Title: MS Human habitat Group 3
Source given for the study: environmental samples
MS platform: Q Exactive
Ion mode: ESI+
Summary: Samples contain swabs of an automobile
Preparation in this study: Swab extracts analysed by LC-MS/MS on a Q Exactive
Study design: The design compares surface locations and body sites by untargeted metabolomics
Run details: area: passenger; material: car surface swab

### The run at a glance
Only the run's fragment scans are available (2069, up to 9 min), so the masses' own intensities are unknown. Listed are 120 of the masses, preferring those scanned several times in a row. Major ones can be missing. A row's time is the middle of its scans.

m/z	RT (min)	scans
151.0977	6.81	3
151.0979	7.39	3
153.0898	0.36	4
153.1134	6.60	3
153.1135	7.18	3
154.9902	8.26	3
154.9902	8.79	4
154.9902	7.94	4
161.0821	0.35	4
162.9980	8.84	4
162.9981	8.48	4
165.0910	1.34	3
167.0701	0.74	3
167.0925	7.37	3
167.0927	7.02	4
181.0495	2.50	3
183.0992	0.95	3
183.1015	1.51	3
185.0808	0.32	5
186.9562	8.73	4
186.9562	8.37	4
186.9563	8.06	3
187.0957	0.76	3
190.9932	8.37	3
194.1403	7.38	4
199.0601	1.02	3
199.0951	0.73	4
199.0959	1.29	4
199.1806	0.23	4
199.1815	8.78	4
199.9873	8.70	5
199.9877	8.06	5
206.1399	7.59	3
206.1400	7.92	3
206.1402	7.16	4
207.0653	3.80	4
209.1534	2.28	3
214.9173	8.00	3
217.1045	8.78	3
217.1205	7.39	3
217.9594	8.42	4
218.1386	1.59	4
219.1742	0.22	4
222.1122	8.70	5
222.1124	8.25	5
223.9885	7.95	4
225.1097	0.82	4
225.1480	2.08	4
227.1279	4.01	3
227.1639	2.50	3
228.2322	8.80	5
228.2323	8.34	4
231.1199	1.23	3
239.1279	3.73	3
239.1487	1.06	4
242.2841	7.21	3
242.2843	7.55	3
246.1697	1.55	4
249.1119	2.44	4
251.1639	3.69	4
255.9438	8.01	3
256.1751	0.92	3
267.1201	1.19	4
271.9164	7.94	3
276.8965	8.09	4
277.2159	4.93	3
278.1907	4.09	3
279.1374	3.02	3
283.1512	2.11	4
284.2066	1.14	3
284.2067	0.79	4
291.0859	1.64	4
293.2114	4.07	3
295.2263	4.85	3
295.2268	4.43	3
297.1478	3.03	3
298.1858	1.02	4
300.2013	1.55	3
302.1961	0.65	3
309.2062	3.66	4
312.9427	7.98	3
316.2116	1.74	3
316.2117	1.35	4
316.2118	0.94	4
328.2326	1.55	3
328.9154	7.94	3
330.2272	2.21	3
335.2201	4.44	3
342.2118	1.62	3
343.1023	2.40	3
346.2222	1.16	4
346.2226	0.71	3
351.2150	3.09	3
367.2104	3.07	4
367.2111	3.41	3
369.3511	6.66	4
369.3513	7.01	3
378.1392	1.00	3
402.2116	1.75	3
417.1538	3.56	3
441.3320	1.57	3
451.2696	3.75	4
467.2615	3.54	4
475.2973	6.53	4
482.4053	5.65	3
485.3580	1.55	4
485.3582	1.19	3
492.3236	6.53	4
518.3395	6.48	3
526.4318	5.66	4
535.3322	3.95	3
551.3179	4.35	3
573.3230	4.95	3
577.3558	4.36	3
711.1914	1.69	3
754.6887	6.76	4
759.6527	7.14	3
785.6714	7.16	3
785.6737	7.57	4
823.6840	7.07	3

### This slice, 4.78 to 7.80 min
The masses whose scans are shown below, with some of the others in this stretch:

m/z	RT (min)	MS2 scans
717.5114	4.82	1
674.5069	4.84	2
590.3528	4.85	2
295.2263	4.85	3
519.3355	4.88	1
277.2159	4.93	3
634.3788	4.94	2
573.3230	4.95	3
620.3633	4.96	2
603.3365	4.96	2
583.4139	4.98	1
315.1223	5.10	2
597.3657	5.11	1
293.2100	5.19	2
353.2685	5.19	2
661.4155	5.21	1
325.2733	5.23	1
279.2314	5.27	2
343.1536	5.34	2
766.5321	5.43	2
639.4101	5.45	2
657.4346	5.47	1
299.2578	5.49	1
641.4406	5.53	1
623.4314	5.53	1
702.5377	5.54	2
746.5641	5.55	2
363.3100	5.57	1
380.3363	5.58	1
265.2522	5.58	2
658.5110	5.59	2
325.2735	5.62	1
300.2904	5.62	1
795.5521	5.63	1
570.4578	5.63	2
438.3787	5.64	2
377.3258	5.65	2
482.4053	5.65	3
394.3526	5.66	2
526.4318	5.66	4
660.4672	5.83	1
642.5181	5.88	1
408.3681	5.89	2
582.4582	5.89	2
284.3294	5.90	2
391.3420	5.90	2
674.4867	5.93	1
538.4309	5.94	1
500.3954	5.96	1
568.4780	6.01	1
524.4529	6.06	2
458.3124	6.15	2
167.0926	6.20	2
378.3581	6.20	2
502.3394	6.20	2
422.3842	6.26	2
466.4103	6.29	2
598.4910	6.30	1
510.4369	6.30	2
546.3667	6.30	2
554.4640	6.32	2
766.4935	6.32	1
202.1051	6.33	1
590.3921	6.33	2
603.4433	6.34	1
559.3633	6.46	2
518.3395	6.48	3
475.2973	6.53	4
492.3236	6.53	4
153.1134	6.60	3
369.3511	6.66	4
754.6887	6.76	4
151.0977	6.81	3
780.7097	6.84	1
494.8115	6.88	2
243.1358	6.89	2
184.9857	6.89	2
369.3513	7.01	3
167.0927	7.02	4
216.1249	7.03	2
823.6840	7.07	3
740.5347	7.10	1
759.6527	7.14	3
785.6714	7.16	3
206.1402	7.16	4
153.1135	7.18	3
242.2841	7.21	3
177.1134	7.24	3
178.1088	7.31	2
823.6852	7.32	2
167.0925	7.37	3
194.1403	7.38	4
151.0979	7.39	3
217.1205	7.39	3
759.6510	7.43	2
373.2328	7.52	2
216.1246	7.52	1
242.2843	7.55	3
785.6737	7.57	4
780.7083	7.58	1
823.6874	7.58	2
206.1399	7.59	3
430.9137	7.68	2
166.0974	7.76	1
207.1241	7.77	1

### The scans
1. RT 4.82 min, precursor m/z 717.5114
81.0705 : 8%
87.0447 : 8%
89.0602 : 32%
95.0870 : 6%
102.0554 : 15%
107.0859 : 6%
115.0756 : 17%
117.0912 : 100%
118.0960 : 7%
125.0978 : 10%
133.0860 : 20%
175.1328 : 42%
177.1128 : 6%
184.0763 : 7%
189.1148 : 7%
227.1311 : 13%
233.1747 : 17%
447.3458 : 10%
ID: Low-mass fragments fit 117.0912 C6H13O2+, 115.0756 C6H11O2+, 107.0859 C8H11+, 102.0554 C4H8NO2+, 89.0602 C4H9O2+, 87.0447 C4H7O2+, 81.0705 C6H9+.

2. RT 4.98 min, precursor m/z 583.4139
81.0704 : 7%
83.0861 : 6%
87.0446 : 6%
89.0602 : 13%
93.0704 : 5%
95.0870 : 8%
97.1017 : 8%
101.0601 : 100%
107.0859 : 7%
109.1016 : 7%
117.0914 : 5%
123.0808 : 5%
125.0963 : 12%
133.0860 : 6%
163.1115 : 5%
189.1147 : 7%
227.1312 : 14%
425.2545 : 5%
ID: Formula candidates: C40H55O3+ 0.51. The first would be C40H54O3 as [M+H]+. Under C40H55O3+: fragment formulas: 163.1115 C11H15O+, 117.0914 C6H13O2+, 109.1016 C8H13+, 107.0859 C8H11+, 101.0601 C5H9O2+, 97.1017 C7H13+, 93.0704 C7H9+, 87.0446 C4H7O2+, 83.0861 C6H11+, 81.0704 C6H9+.

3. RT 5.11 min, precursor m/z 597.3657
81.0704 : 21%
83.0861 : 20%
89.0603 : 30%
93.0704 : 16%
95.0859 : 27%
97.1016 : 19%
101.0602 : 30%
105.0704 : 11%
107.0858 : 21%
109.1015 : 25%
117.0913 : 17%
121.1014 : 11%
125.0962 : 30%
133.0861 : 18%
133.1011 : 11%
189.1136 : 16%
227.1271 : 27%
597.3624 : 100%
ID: Low-mass fragments fit 121.1014 C9H13+, 117.0913 C6H13O2+, 109.1015 C8H13+, 107.0858 C8H11+, 105.0704 C8H9+, 101.0602 C5H9O2+, 97.1016 C7H13+, 95.0859 C7H11+, 93.0704 C7H9+, 89.0603 C4H9O2+, 83.0861 C6H11+, 81.0704 C6H9+.

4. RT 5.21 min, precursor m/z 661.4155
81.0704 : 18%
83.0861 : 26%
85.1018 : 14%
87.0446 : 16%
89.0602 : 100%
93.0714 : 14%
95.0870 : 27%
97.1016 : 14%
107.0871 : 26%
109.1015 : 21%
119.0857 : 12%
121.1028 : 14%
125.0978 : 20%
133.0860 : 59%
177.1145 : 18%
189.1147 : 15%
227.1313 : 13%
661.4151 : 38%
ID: Low-mass fragments fit 119.0857 C9H11+, 109.1015 C8H13+, 97.1016 C7H13+, 89.0602 C4H9O2+, 87.0446 C4H7O2+, 85.1018 C6H13+, 83.0861 C6H11+, 81.0704 C6H9+.

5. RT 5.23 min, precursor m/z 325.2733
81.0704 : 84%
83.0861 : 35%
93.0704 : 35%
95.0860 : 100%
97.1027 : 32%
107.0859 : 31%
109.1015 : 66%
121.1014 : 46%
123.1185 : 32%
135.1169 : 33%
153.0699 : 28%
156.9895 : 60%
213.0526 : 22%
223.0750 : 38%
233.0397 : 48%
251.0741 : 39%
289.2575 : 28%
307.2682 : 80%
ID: Ion C20H37O3+, likely [M+H]+ of C20H36O3; structure open.

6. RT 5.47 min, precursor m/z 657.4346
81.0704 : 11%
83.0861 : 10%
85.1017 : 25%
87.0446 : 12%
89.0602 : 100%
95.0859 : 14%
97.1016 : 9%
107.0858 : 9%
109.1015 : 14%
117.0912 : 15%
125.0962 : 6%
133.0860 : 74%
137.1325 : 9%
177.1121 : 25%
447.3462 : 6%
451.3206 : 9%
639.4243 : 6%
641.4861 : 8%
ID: Best formula C39H60O8 as [M+H]+; not identified further.
Fragment ions: 639.4243 C39H59O7+ (H2O lost); 451.3206 C30H43O3+; 447.3462 C28H47O4+; 137.1325 C10H17+; 117.0912 C6H13O2+; 109.1015 C8H13+; 107.0858 C8H11+; 97.1016 C7H13+; 95.0859 C7H11+; 87.0446 C4H7O2+; 85.1017 C6H13+; 83.0861 C6H11+; 81.0704 C6H9+

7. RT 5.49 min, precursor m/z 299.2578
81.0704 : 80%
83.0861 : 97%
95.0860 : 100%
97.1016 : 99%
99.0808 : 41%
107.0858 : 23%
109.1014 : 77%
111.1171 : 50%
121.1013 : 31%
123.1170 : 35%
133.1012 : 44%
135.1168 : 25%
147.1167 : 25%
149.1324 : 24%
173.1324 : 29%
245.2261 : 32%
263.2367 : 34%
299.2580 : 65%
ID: The ion is C18H35O3+.
Fragment ions: 299.2580 C18H35O3+ (precursor); 263.2367 C18H31O+ (2 H2O lost); 245.2261 C18H29+ (3 H2O lost); 149.1324 C11H17+; 147.1167 C11H15+; 135.1168 C10H15+; 123.1170 C9H15+ (C9H20O3 lost); 121.1013 C9H13+; 111.1171 C8H15+ (C10H20O3 lost); 109.1014 C8H13+ (C10H22O3 lost); 107.0858 C8H11+; 99.0808 C6H11O+; 97.1016 C7H13+; 95.0860 C7H11+; 83.0861 C6H11+; 81.0704 C6H9+

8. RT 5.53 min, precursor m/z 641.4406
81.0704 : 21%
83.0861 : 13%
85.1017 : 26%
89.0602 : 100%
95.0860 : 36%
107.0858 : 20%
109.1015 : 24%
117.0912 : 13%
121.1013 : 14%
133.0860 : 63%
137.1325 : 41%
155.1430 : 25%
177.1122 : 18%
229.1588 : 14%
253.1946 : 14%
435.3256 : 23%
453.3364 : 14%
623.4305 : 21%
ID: The ion is C39H61O7+. This ion alone may not settle the call.
Fragment ions: 623.4305 C39H59O6+ (H2O lost); 453.3364 C30H45O3+ (C9H16O4 lost); 435.3256 C30H43O2+; 253.1946 C19H25+; 229.1588 C16H21O+; 155.1430 C10H19O+; 137.1325 C10H17+; 121.1013 C9H13+; 117.0912 C6H13O2+; 109.1015 C8H13+; 107.0858 C8H11+; 95.0860 C7H11+; 85.1017 C6H13+; 83.0861 C6H11+; 81.0704 C6H9+

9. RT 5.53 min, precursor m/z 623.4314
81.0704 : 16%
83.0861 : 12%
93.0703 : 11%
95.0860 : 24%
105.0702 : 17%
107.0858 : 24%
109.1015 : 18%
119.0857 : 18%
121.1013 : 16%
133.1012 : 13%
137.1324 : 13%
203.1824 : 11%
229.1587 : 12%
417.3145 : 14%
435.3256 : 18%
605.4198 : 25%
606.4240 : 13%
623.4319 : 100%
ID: The ion is C39H59O6+.
Fragment ions: 623.4319 C39H59O6+ (precursor); 605.4198 C39H57O5+ (H2O lost); 435.3256 C30H43O2+ (C9H16O4 lost); 417.3145 C30H41O+; 229.1587 C16H21O+; 137.1324 C10H17+; 121.1013 C9H13+; 119.0857 C9H11+; 109.1015 C8H13+; 107.0858 C8H11+; 105.0702 C8H9+; 95.0860 C7H11+; 93.0703 C7H9+; 83.0861 C6H11+; 81.0704 C6H9+

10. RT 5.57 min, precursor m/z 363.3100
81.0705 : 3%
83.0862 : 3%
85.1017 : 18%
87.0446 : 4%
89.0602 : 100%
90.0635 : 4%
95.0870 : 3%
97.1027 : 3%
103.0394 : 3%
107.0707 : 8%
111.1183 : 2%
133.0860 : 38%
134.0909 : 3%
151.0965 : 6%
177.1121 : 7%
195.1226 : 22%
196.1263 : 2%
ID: The ion is C20H43O5+. Likely class: Organooxygen compounds.
Fragment ions: 195.1226 C8H19O5+ (C12H24 lost); 151.0965 C6H15O4+; 107.0707 C4H11O3+; 85.1017 C6H13+

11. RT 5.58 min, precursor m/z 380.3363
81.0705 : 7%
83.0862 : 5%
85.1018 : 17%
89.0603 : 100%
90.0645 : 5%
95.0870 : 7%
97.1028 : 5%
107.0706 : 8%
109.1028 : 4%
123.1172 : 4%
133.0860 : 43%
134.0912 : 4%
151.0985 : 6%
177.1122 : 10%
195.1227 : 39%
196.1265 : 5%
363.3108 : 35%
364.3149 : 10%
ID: Likely 3,6,9,12-Tetraoxatetracosan-1-ol, CCCCCCCCCCCCOCCOCCOCCOCCO or a close isomer (C20H42O5, [M+NH4]+).
Fragment ions: 363.3108 C20H43O5+ (NH3 lost); 195.1227 C8H19O5+ (C12H27N lost); 107.0706 C4H11O3+; 85.1018 C6H13+; 83.0862 C6H11+; 81.0705 C6H9+

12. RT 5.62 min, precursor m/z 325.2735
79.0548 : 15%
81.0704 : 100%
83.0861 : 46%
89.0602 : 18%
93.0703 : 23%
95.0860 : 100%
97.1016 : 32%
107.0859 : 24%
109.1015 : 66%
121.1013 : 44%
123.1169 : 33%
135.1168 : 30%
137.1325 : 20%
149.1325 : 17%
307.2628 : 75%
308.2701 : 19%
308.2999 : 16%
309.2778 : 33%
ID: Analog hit: FA 20:3 | [M+H]+ | delta +18.0106 | +H2O. That gives C20H37O3+. Reads as water added: a hydrated form, or a less dehydrated ion of the same compound. The formula is firmer than the structure.
Fragment ions: 307.2628 C20H35O2+ (H2O lost); 149.1325 C11H17+ (C9H20O3 lost); 137.1325 C10H17+ (C10H20O3 lost); 135.1168 C10H15+ (C10H22O3 lost); 123.1169 C9H15+; 121.1013 C9H13+; 109.1015 C8H13+; 107.0859 C8H11+; 97.1016 C7H13+; 95.0860 C7H11+; 93.0703 C7H9+; 83.0861 C6H11+; 81.0704 C6H9+; 79.0548 C6H7+

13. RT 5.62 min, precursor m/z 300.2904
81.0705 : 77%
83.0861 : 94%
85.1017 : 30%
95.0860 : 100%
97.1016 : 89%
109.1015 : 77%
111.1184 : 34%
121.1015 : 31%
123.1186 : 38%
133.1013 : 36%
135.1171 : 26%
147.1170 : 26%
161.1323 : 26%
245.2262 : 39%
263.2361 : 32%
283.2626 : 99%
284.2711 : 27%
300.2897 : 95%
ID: The ion is C18H38NO2+.
Fragment ions: 300.2897 C18H38NO2+ (precursor); 161.1323 C12H17+; 147.1170 C11H15+; 135.1171 C10H15+; 121.1015 C9H13+; 109.1015 C8H13+; 97.1016 C7H13+; 95.0860 C7H11+; 85.1017 C6H13+; 83.0861 C6H11+; 81.0705 C6H9+

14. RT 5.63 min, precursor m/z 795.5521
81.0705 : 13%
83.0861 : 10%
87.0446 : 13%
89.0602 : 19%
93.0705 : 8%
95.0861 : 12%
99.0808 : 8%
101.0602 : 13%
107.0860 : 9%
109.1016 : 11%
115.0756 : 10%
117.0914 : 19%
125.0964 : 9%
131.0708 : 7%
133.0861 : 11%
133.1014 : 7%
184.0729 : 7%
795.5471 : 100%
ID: Low-mass fragments fit 131.0708 C6H11O3+, 117.0914 C6H13O2+, 115.0756 C6H11O2+, 109.1016 C8H13+, 107.0860 C8H11+, 101.0602 C5H9O2+, 99.0808 C6H11O+, 95.0861 C7H11+, 93.0705 C7H9+, 89.0602 C4H9O2+, 87.0446 C4H7O2+, 83.0861 C6H11+, 81.0705 C6H9+.

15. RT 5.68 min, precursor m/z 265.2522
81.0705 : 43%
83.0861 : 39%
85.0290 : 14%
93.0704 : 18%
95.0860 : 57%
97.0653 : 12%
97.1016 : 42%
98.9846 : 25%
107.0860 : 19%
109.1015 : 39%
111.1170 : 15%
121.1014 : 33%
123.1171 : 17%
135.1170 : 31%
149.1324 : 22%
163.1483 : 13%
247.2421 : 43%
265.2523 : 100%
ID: The ion is C18H33O+.
Fragment ions: 265.2523 C18H33O+ (precursor); 247.2421 C18H31+ (H2O lost); 163.1483 C12H19+ (C6H14O lost); 149.1324 C11H17+ (C7H16O lost); 135.1170 C10H15+ (C8H18O lost); 123.1171 C9H15+ (C9H18O lost); 121.1014 C9H13+ (C9H20O lost); 111.1170 C8H15+ (C10H18O lost); 109.1015 C8H13+ (C10H20O lost); 107.0860 C8H11+ (C10H22O lost); 97.1016 C7H13+ (C11H20O lost); 97.0653 C6H9O+ (C12H24 lost); 95.0860 C7H11+ (C11H22O lost); 93.0704 C7H9+ (C11H24O lost); 83.0861 C6H11+ (C12H22O lost); 81.0705 C6H9+ (C12H24O lost)

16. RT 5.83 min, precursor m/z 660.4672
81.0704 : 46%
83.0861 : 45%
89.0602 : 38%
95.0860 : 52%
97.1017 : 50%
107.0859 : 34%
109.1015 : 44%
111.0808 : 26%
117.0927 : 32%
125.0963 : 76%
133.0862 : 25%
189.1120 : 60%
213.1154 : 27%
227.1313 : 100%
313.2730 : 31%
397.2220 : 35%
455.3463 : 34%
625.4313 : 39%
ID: The ion is C35H66NO10+. Likely class: Glycerolipids. A better scan would help confirm this.
Fragment ions: 625.4313 C35H61O9+ (H2O + NH3 lost); 227.1313 C15H17NO+•; 213.1154 C14H15NO+•; 189.1120 C9H17O4+; 111.0808 C7H11O+; 109.1015 C8H13+; 107.0859 C8H11+; 97.1017 C7H13+; 95.0860 C7H11+; 83.0861 C6H11+; 81.0704 C6H9+

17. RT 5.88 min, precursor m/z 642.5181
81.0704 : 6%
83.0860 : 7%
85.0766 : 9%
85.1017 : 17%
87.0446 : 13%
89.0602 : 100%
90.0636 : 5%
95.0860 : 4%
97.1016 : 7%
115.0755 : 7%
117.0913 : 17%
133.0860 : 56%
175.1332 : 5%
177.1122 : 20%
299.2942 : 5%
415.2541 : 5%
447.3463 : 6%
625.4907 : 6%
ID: Ion C33H72NO10+, likely [M+NH4]+ of C33H68O10; structure open.
Possible structures for C33H68O10 [M+NH4]+ (probability): CCCCCCCCCCCCCCCOCCOCCOCCOCCOCCOCCOCCOCCOCCO (0.51); other (0.49)
Fragment ions: 625.4907 C33H69O10+ (NH3 lost); 415.2541 C18H39O10+; 299.2942 C19H39O2+; 177.1122 C8H17O4+; 175.1332 C9H19O3+; 117.0913 C6H13O2+; 115.0755 C6H11O2+; 97.1016 C7H13+; 89.0602 C4H9O2+; 87.0446 C4H7O2+; 85.1017 C6H13+; 83.0860 C6H11+; 81.0704 C6H9+

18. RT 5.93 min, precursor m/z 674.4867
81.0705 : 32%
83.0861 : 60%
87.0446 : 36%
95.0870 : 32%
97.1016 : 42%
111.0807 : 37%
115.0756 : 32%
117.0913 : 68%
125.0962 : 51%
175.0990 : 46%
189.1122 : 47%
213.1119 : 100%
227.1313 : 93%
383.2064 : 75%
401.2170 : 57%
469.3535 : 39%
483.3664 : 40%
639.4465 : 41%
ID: The ion is C36H68NO10+. Likely class: Glycerolipids.
Fragment ions: 639.4465 C36H63O9+ (H2O + NH3 lost); 469.3535 C27H49O6+; 401.2170 C20H33O8+; 227.1313 C15H17NO+•; 213.1119 C11H17O4+; 189.1122 C9H17O4+; 175.0990 C11H13NO+•; 117.0913 C6H13O2+; 115.0756 C6H11O2+; 111.0807 C7H11O+; 97.1016 C7H13+; 87.0446 C4H7O2+; 83.0861 C6H11+; 81.0705 C6H9+

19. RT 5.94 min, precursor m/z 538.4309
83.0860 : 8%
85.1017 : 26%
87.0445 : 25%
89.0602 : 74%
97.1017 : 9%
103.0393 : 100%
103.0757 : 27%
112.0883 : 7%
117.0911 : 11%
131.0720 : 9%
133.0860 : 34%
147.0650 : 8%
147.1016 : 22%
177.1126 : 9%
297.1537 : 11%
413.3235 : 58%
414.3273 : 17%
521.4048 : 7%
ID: Ion C28H60NO8+, likely [M+NH4]+ of C28H56O8; structure open.
Possible structures for C28H56O8 [M+NH4]+ (probability): CCCCCCCCCCCCCCCCOCCOCCOCCOCCOCCOCC(=O)O (0.27); other (0.73)
Fragment ions: 521.4048 C28H57O8+ (NH3 lost); 147.1016 C7H15O3+; 147.0650 C6H11O4+; 117.0911 C6H13O2+; 103.0757 C5H11O2+; 103.0393 C4H7O3+; 97.1017 C7H13+; 87.0445 C4H7O2+; 85.1017 C6H13+; 83.0860 C6H11+

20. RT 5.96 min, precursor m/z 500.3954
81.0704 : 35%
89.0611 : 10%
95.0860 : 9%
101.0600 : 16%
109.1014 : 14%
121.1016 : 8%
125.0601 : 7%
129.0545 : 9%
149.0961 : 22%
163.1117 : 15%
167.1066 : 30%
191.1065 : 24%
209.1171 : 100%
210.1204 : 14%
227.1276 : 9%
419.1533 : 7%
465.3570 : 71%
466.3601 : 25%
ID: Ion C28H54NO6+, likely [M+NH4]+ of C28H50O6; structure open.
Fragment ions: 465.3570 C28H49O5+ (H2O + NH3 lost); 227.1276 C12H19O4+; 209.1171 C12H17O3+; 191.1065 C12H15O2+; 167.1066 C10H15O2+; 163.1117 C11H15O+; 149.0961 C10H13O+; 129.0545 C6H9O3+; 125.0601 C7H9O2+; 121.1016 C9H13+; 109.1014 C8H13+; 101.0600 C5H9O2+; 95.0860 C7H11+; 81.0704 C6H9+

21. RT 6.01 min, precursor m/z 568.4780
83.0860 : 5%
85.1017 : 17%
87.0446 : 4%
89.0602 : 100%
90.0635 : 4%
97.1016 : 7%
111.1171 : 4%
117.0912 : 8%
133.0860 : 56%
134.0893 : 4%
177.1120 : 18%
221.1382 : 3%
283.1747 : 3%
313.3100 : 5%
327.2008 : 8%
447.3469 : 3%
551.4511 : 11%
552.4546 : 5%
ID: The ion is C30H66NO8+. Likely class: Organooxygen compounds.
Fragment ions: 551.4511 C30H63O8+ (NH3 lost); 327.2008 C14H31O8+; 117.0912 C6H13O2+; 111.1171 C8H15+; 97.1016 C7H13+; 87.0446 C4H7O2+; 85.1017 C6H13+; 83.0860 C6H11+

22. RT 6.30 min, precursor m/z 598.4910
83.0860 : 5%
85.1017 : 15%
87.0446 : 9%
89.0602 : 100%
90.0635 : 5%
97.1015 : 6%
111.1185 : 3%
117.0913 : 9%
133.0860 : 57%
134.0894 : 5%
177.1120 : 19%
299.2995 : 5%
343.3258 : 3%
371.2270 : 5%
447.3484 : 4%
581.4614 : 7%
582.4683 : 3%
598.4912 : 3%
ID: The ion is C31H68NO9+.
Fragment ions: 598.4912 C31H68NO9+ (precursor); 581.4614 C31H65O9+ (NH3 lost); 371.2270 C16H35O9+; 117.0913 C6H13O2+; 97.1015 C7H13+; 87.0446 C4H7O2+; 85.1017 C6H13+; 83.0860 C6H11+

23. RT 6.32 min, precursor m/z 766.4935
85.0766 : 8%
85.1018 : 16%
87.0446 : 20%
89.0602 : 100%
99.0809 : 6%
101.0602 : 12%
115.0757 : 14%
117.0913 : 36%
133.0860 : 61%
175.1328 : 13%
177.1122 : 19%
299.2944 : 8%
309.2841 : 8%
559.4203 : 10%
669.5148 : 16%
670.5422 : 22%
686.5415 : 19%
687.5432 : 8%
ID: Low-mass fragments fit 117.0913 C6H13O2+, 115.0757 C6H11O2+, 101.0602 C5H9O2+, 99.0809 C6H11O+, 89.0602 C4H9O2+, 87.0446 C4H7O2+, 85.1018 C6H13+, 85.0766 C4H9N2+.

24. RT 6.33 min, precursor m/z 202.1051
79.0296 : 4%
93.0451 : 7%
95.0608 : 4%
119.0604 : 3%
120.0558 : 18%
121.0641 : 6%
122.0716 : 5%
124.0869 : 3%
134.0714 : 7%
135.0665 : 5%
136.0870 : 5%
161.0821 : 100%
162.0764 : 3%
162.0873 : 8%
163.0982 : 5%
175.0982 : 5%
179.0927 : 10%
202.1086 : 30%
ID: Low-mass fragments fit 135.0665 C6H7N4+, 134.0714 C7H8N3+, 120.0558 C6H6N3+, 93.0451 C5H5N2+.

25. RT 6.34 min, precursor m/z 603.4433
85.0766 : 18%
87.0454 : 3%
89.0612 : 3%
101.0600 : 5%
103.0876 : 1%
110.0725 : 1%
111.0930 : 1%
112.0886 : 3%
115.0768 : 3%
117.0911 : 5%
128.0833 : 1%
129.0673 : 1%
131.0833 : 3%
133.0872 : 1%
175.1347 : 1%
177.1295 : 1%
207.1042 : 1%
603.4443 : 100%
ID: The ion is C31H64NaO9+. This ion alone may not settle the call.

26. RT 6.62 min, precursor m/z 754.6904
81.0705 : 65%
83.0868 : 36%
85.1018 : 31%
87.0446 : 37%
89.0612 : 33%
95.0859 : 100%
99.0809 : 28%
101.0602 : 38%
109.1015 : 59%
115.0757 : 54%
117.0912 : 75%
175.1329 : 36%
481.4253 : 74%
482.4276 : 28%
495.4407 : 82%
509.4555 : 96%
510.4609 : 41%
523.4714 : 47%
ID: The ion is C46H92NO6+. Likely class: Glycerolipids.
Fragment ions: 523.4714 C33H63O4+; 509.4555 C32H61O4+; 495.4407 C31H59O4+; 481.4253 C30H57O4+; 175.1329 C9H19O3+; 117.0912 C6H13O2+; 115.0757 C6H11O2+; 109.1015 C8H13+; 101.0602 C5H9O2+; 99.0809 C6H11O+; 95.0859 C7H11+; 87.0446 C4H7O2+; 85.1018 C6H13+; 81.0705 C6H9+

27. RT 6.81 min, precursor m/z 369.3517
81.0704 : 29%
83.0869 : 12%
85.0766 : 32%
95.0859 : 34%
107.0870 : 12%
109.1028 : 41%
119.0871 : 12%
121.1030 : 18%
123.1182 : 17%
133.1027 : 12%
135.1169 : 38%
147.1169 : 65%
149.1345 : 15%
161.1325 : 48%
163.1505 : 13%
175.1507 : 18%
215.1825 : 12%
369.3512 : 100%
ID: Low-mass fragments fit 161.1325 C12H17+, 147.1169 C11H15+, 135.1169 C10H15+, 95.0859 C7H11+, 85.0766 C4H9N2+, 81.0704 C6H9+.

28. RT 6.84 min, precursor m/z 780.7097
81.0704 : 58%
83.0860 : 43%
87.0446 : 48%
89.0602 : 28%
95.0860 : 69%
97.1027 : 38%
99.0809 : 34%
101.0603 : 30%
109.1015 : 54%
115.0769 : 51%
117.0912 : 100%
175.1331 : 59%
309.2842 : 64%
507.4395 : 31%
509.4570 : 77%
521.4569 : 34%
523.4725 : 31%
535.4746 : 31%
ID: The ion is C48H94NO6+.
Fragment ions: 535.4746 C34H63O4+; 523.4725 C33H63O4+; 521.4569 C33H61O4+; 509.4570 C32H61O4+; 175.1331 C9H19O3+; 117.0912 C6H13O2+; 109.1015 C8H13+; 101.0603 C5H9O2+; 99.0809 C6H11O+; 95.0860 C7H11+; 87.0446 C4H7O2+; 83.0860 C6H11+; 81.0704 C6H9+

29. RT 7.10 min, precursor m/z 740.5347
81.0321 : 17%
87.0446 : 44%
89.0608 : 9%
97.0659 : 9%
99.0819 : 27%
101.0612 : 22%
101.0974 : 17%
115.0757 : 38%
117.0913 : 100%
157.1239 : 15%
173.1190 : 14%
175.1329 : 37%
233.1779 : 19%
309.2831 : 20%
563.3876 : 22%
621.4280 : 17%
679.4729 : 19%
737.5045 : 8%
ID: Low-mass fragments fit 117.0913 C6H13O2+, 115.0757 C6H11O2+, 87.0446 C4H7O2+.

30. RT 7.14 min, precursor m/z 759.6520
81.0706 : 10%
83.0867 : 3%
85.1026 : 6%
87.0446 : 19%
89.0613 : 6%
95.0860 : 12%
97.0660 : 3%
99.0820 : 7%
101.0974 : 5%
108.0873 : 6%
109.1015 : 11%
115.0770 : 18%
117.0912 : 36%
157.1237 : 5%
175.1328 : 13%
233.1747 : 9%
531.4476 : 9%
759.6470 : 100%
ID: Low-mass fragments fit 117.0912 C6H13O2+, 109.1015 C8H13+, 95.0860 C7H11+, 87.0446 C4H7O2+, 81.0706 C6H9+.

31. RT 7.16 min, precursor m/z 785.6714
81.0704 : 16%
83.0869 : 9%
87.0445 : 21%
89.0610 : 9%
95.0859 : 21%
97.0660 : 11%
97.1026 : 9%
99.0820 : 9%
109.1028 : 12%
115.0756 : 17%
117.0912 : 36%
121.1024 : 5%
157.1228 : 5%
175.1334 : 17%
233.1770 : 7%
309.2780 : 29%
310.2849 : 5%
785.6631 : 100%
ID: Low-mass fragments fit 157.1228 C9H17O2+, 117.0912 C6H13O2+, 115.0756 C6H11O2+, 95.0859 C7H11+, 87.0445 C4H7O2+, 81.0704 C6H9+.

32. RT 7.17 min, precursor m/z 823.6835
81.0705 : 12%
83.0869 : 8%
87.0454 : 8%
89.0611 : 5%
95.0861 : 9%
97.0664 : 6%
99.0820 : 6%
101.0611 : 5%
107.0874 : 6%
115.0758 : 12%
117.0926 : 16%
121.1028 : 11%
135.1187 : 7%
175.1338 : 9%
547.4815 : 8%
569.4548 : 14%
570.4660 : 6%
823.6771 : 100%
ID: Low-mass fragments fit 115.0758 C6H11O2+, 95.0861 C7H11+, 81.0705 C6H9+.

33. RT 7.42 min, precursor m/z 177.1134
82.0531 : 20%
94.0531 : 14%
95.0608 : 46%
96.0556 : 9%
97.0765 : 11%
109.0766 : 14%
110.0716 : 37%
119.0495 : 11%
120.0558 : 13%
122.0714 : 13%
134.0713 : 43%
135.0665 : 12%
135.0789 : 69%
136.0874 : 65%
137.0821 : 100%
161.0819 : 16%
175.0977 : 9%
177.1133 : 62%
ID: The ion is C9H13N4+. A better scan would help confirm this.
Fragment ions: 177.1133 C9H13N4+ (precursor); 161.0819 C8H9N4+ (CH4 lost); 137.0821 C6H9N4+ (C3H4 lost); 136.0874 C7H10N3+ (C2H3N lost); 135.0789 C7H9N3+•; 135.0665 C6H7N4+ (C3H6 lost); 134.0713 C7H8N3+ (C2H5N lost); 122.0714 C6H8N3+ (C3H5N lost); 120.0558 C6H6N3+ (C3H7N lost); 110.0716 C5H8N3+ (C4H5N lost); 109.0766 C6H9N2+ (C3H4N2 lost); 97.0765 C5H9N2+ (C4H4N2 lost); 96.0556 C4H6N3+ (C5H7N lost); 95.0608 C5H7N2+ (C4H6N2 lost); 94.0531 C5H6N2+•

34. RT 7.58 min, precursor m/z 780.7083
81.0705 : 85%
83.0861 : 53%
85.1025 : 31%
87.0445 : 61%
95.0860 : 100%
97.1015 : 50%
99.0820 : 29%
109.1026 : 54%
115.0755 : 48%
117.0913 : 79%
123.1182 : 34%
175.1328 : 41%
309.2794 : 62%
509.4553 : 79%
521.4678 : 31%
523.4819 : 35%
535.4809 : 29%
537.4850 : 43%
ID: Ion formula probably C48H94NO6+.
Fragment ions: 309.2794 C20H37O2+; 175.1328 C9H19O3+; 117.0913 C6H13O2+; 115.0755 C6H11O2+; 97.1015 C7H13+; 95.0860 C7H11+; 87.0445 C4H7O2+; 83.0861 C6H11+; 81.0705 C6H9+

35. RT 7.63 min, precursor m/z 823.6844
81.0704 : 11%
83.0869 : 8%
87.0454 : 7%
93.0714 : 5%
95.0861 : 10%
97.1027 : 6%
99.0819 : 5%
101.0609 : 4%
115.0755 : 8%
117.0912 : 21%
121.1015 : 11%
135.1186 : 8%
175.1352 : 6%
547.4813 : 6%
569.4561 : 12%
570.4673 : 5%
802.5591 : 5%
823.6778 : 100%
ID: Low-mass fragments fit 121.1015 C9H13+, 117.0912 C6H13O2+, 115.0755 C6H11O2+, 95.0861 C7H11+, 81.0704 C6H9+.

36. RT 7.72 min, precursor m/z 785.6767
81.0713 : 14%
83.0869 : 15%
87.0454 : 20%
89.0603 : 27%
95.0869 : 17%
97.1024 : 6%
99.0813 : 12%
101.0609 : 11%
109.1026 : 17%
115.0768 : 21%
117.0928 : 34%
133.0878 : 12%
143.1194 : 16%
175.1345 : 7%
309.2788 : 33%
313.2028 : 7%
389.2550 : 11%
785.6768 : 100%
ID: Low-mass fragments fit 99.0813 C6H11O+, 89.0603 C4H9O2+.

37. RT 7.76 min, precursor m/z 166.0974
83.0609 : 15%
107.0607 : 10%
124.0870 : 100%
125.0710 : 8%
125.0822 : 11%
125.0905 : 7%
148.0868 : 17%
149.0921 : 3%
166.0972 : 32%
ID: The ion is C8H12N3O+.
Fragment ions: 166.0972 C8H12N3O+ (precursor); 148.0868 C8H10N3+ (H2O lost); 125.0710 C6H9N2O+ (C2H3N lost); 124.0870 C6H10N3+ (C2H2O lost); 107.0607 C6H7N2+ (C2H5NO lost); 83.0609 C4H7N2+ (C4H5NO lost)

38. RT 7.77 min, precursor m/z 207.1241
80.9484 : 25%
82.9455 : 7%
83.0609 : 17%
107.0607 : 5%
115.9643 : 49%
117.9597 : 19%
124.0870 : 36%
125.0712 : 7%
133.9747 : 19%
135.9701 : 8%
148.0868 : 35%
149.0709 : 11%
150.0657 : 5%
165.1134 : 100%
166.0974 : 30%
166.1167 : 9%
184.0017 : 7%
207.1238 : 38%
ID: The ion is C10H15N4O+.
Fragment ions: 207.1238 C10H15N4O+ (precursor); 166.0974 C8H12N3O+ (C2H3N lost); 165.1134 C8H13N4+ (C2H2O lost); 150.0657 C7H8N3O+ (C3H7N lost); 149.0709 C8H9N2O+ (C2H6N2 lost); 148.0868 C8H10N3+ (C2H5NO lost); 125.0712 C6H9N2O+ (C4H6N2 lost); 124.0870 C6H10N3+ (C4H5NO lost); 107.0607 C6H7N2+ (C4H8N2O lost); 83.0609 C4H7N2+ (C6H8N2O lost)

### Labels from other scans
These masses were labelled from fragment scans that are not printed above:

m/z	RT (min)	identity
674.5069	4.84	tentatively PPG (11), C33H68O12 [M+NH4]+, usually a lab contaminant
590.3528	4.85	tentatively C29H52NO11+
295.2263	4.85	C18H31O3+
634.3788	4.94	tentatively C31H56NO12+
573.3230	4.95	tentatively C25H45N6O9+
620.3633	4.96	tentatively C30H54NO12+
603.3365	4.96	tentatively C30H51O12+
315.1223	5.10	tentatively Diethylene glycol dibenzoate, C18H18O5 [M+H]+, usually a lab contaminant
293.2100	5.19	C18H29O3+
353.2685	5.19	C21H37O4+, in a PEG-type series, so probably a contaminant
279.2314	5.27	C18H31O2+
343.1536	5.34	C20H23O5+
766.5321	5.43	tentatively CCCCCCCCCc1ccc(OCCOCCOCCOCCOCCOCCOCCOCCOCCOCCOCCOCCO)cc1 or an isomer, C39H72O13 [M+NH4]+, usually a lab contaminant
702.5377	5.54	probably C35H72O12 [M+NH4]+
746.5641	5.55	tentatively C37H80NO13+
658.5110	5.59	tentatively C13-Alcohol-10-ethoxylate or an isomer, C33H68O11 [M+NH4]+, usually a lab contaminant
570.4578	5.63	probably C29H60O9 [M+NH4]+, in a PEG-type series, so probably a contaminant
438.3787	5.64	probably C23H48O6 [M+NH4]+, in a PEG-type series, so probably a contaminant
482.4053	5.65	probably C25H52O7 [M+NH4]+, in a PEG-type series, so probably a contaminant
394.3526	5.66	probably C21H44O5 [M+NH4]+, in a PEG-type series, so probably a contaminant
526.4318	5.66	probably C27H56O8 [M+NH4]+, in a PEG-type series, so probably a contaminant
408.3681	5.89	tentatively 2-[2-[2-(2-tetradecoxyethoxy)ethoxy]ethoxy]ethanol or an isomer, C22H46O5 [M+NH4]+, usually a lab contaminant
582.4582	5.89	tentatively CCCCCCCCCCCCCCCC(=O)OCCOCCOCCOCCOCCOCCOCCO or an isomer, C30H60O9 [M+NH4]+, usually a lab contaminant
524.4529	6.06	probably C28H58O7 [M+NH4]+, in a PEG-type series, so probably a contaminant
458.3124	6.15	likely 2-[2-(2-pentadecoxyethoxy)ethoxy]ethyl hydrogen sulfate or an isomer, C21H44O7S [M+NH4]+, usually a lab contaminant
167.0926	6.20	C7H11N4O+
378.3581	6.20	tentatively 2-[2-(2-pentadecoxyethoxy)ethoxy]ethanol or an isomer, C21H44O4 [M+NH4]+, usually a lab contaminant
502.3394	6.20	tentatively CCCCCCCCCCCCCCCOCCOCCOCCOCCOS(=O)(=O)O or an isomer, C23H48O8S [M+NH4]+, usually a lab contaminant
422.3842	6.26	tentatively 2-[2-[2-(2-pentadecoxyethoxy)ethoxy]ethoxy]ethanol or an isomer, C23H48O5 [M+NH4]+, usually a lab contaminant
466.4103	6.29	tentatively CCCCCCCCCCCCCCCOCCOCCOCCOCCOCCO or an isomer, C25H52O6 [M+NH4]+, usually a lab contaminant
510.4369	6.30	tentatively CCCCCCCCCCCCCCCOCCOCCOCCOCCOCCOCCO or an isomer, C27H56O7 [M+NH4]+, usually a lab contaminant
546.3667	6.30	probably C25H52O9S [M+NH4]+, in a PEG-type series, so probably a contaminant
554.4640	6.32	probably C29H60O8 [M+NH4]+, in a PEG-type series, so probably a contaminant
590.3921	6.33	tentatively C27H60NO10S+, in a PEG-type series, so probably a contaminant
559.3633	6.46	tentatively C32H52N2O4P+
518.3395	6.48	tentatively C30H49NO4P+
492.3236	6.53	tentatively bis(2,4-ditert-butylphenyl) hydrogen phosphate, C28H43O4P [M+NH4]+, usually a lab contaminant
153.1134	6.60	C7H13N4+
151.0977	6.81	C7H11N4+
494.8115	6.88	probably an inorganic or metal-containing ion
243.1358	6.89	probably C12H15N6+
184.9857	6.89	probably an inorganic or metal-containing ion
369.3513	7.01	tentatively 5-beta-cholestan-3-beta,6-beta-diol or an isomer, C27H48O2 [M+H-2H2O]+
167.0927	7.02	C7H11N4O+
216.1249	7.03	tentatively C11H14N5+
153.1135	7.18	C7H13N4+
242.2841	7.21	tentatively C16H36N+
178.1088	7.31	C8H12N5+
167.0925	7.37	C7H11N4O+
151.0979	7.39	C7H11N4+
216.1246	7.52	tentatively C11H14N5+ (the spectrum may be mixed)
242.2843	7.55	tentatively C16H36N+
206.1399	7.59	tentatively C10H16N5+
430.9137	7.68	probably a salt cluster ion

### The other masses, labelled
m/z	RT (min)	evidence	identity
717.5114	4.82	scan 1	no label
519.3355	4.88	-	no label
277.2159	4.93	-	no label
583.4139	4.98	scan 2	no label
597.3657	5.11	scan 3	no label
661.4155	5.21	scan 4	no label
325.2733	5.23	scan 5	probably C20H36O3 [M+H]+
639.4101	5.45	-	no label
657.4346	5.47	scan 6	probably C39H60O8 [M+H]+
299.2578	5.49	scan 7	C18H35O3+
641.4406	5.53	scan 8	probably C39H61O7+
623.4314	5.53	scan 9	C39H59O6+
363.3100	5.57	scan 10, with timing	probably [M+H]+ of the molecule that gives 380.3363 (likely 3,6,9,12-Tetraoxatetracosan-1-ol or an isomer), usually a lab contaminant
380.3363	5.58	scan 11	likely 3,6,9,12-Tetraoxatetracosan-1-ol or an isomer, C20H42O5 [M+NH4]+, usually a lab contaminant
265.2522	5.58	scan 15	C18H33O+
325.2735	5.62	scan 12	C20H37O3+
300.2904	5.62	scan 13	C18H38NO2+
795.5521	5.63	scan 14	no label
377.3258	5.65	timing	probably [M+H]+ of the molecule that gives 394.3526 (C21H44O5), in a PEG-type series, so probably a contaminant
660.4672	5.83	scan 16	probably C35H66NO10+
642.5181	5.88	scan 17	probably C33H68O10 [M+NH4]+
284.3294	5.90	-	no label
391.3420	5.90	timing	probably [M+H]+ of the molecule that gives 408.3681 (C22H46O5), usually a lab contaminant
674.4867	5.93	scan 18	C36H68NO10+
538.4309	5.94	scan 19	probably C28H56O8 [M+NH4]+
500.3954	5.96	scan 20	probably C28H50O6 [M+NH4]+
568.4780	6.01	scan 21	C30H66NO8+, in a PEG-type series, so probably a contaminant
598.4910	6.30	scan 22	C31H68NO9+, in a PEG-type series, so probably a contaminant
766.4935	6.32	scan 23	no label
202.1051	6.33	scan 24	no label
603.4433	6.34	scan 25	probably C31H64NaO9+
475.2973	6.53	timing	probably [M+H]+ of the molecule that gives 492.3236 (C28H43O4P), usually a lab contaminant
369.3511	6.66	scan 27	no label
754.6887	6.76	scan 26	C46H92NO6+
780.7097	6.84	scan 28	C48H94NO6+
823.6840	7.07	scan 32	no label
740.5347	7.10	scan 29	no label
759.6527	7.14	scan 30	no label
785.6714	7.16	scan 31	no label
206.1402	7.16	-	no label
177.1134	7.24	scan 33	probably C9H13N4+
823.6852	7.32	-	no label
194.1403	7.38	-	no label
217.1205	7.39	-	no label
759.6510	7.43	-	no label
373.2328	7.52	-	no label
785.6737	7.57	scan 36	no label
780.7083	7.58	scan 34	tentatively C48H94NO6+
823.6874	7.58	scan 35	no label
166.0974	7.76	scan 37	C8H12N3O+
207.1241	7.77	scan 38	C10H15N4O+

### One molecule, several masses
- At 5.58 min, 2 masses probably come from one molecule, likely 3,6,9,12-Tetraoxatetracosan-1-ol or an isomer (C20H42O5), usually a lab contaminant: 380.3363 [M+NH4]+ and 363.3100 [M+H]+.
- At 5.66 min, 2 masses probably come from one molecule, C21H44O5, in a PEG-type series, so probably a contaminant: 394.3526 [M+NH4]+ and 377.3258 [M+H]+.
- At 5.89 min, 2 masses probably come from one molecule, tentatively 2-[2-[2-(2-tetradecoxyethoxy)ethoxy]ethoxy]ethanol or an isomer (C22H46O5), usually a lab contaminant: 408.3681 [M+NH4]+ and 391.3420 [M+H]+.
- At 6.53 min, 2 masses probably come from one molecule, tentatively bis(2,4-ditert-butylphenyl) hydrogen phosphate (C28H43O4P), usually a lab contaminant: 492.3236 [M+NH4]+ and 475.2973 [M+H]+.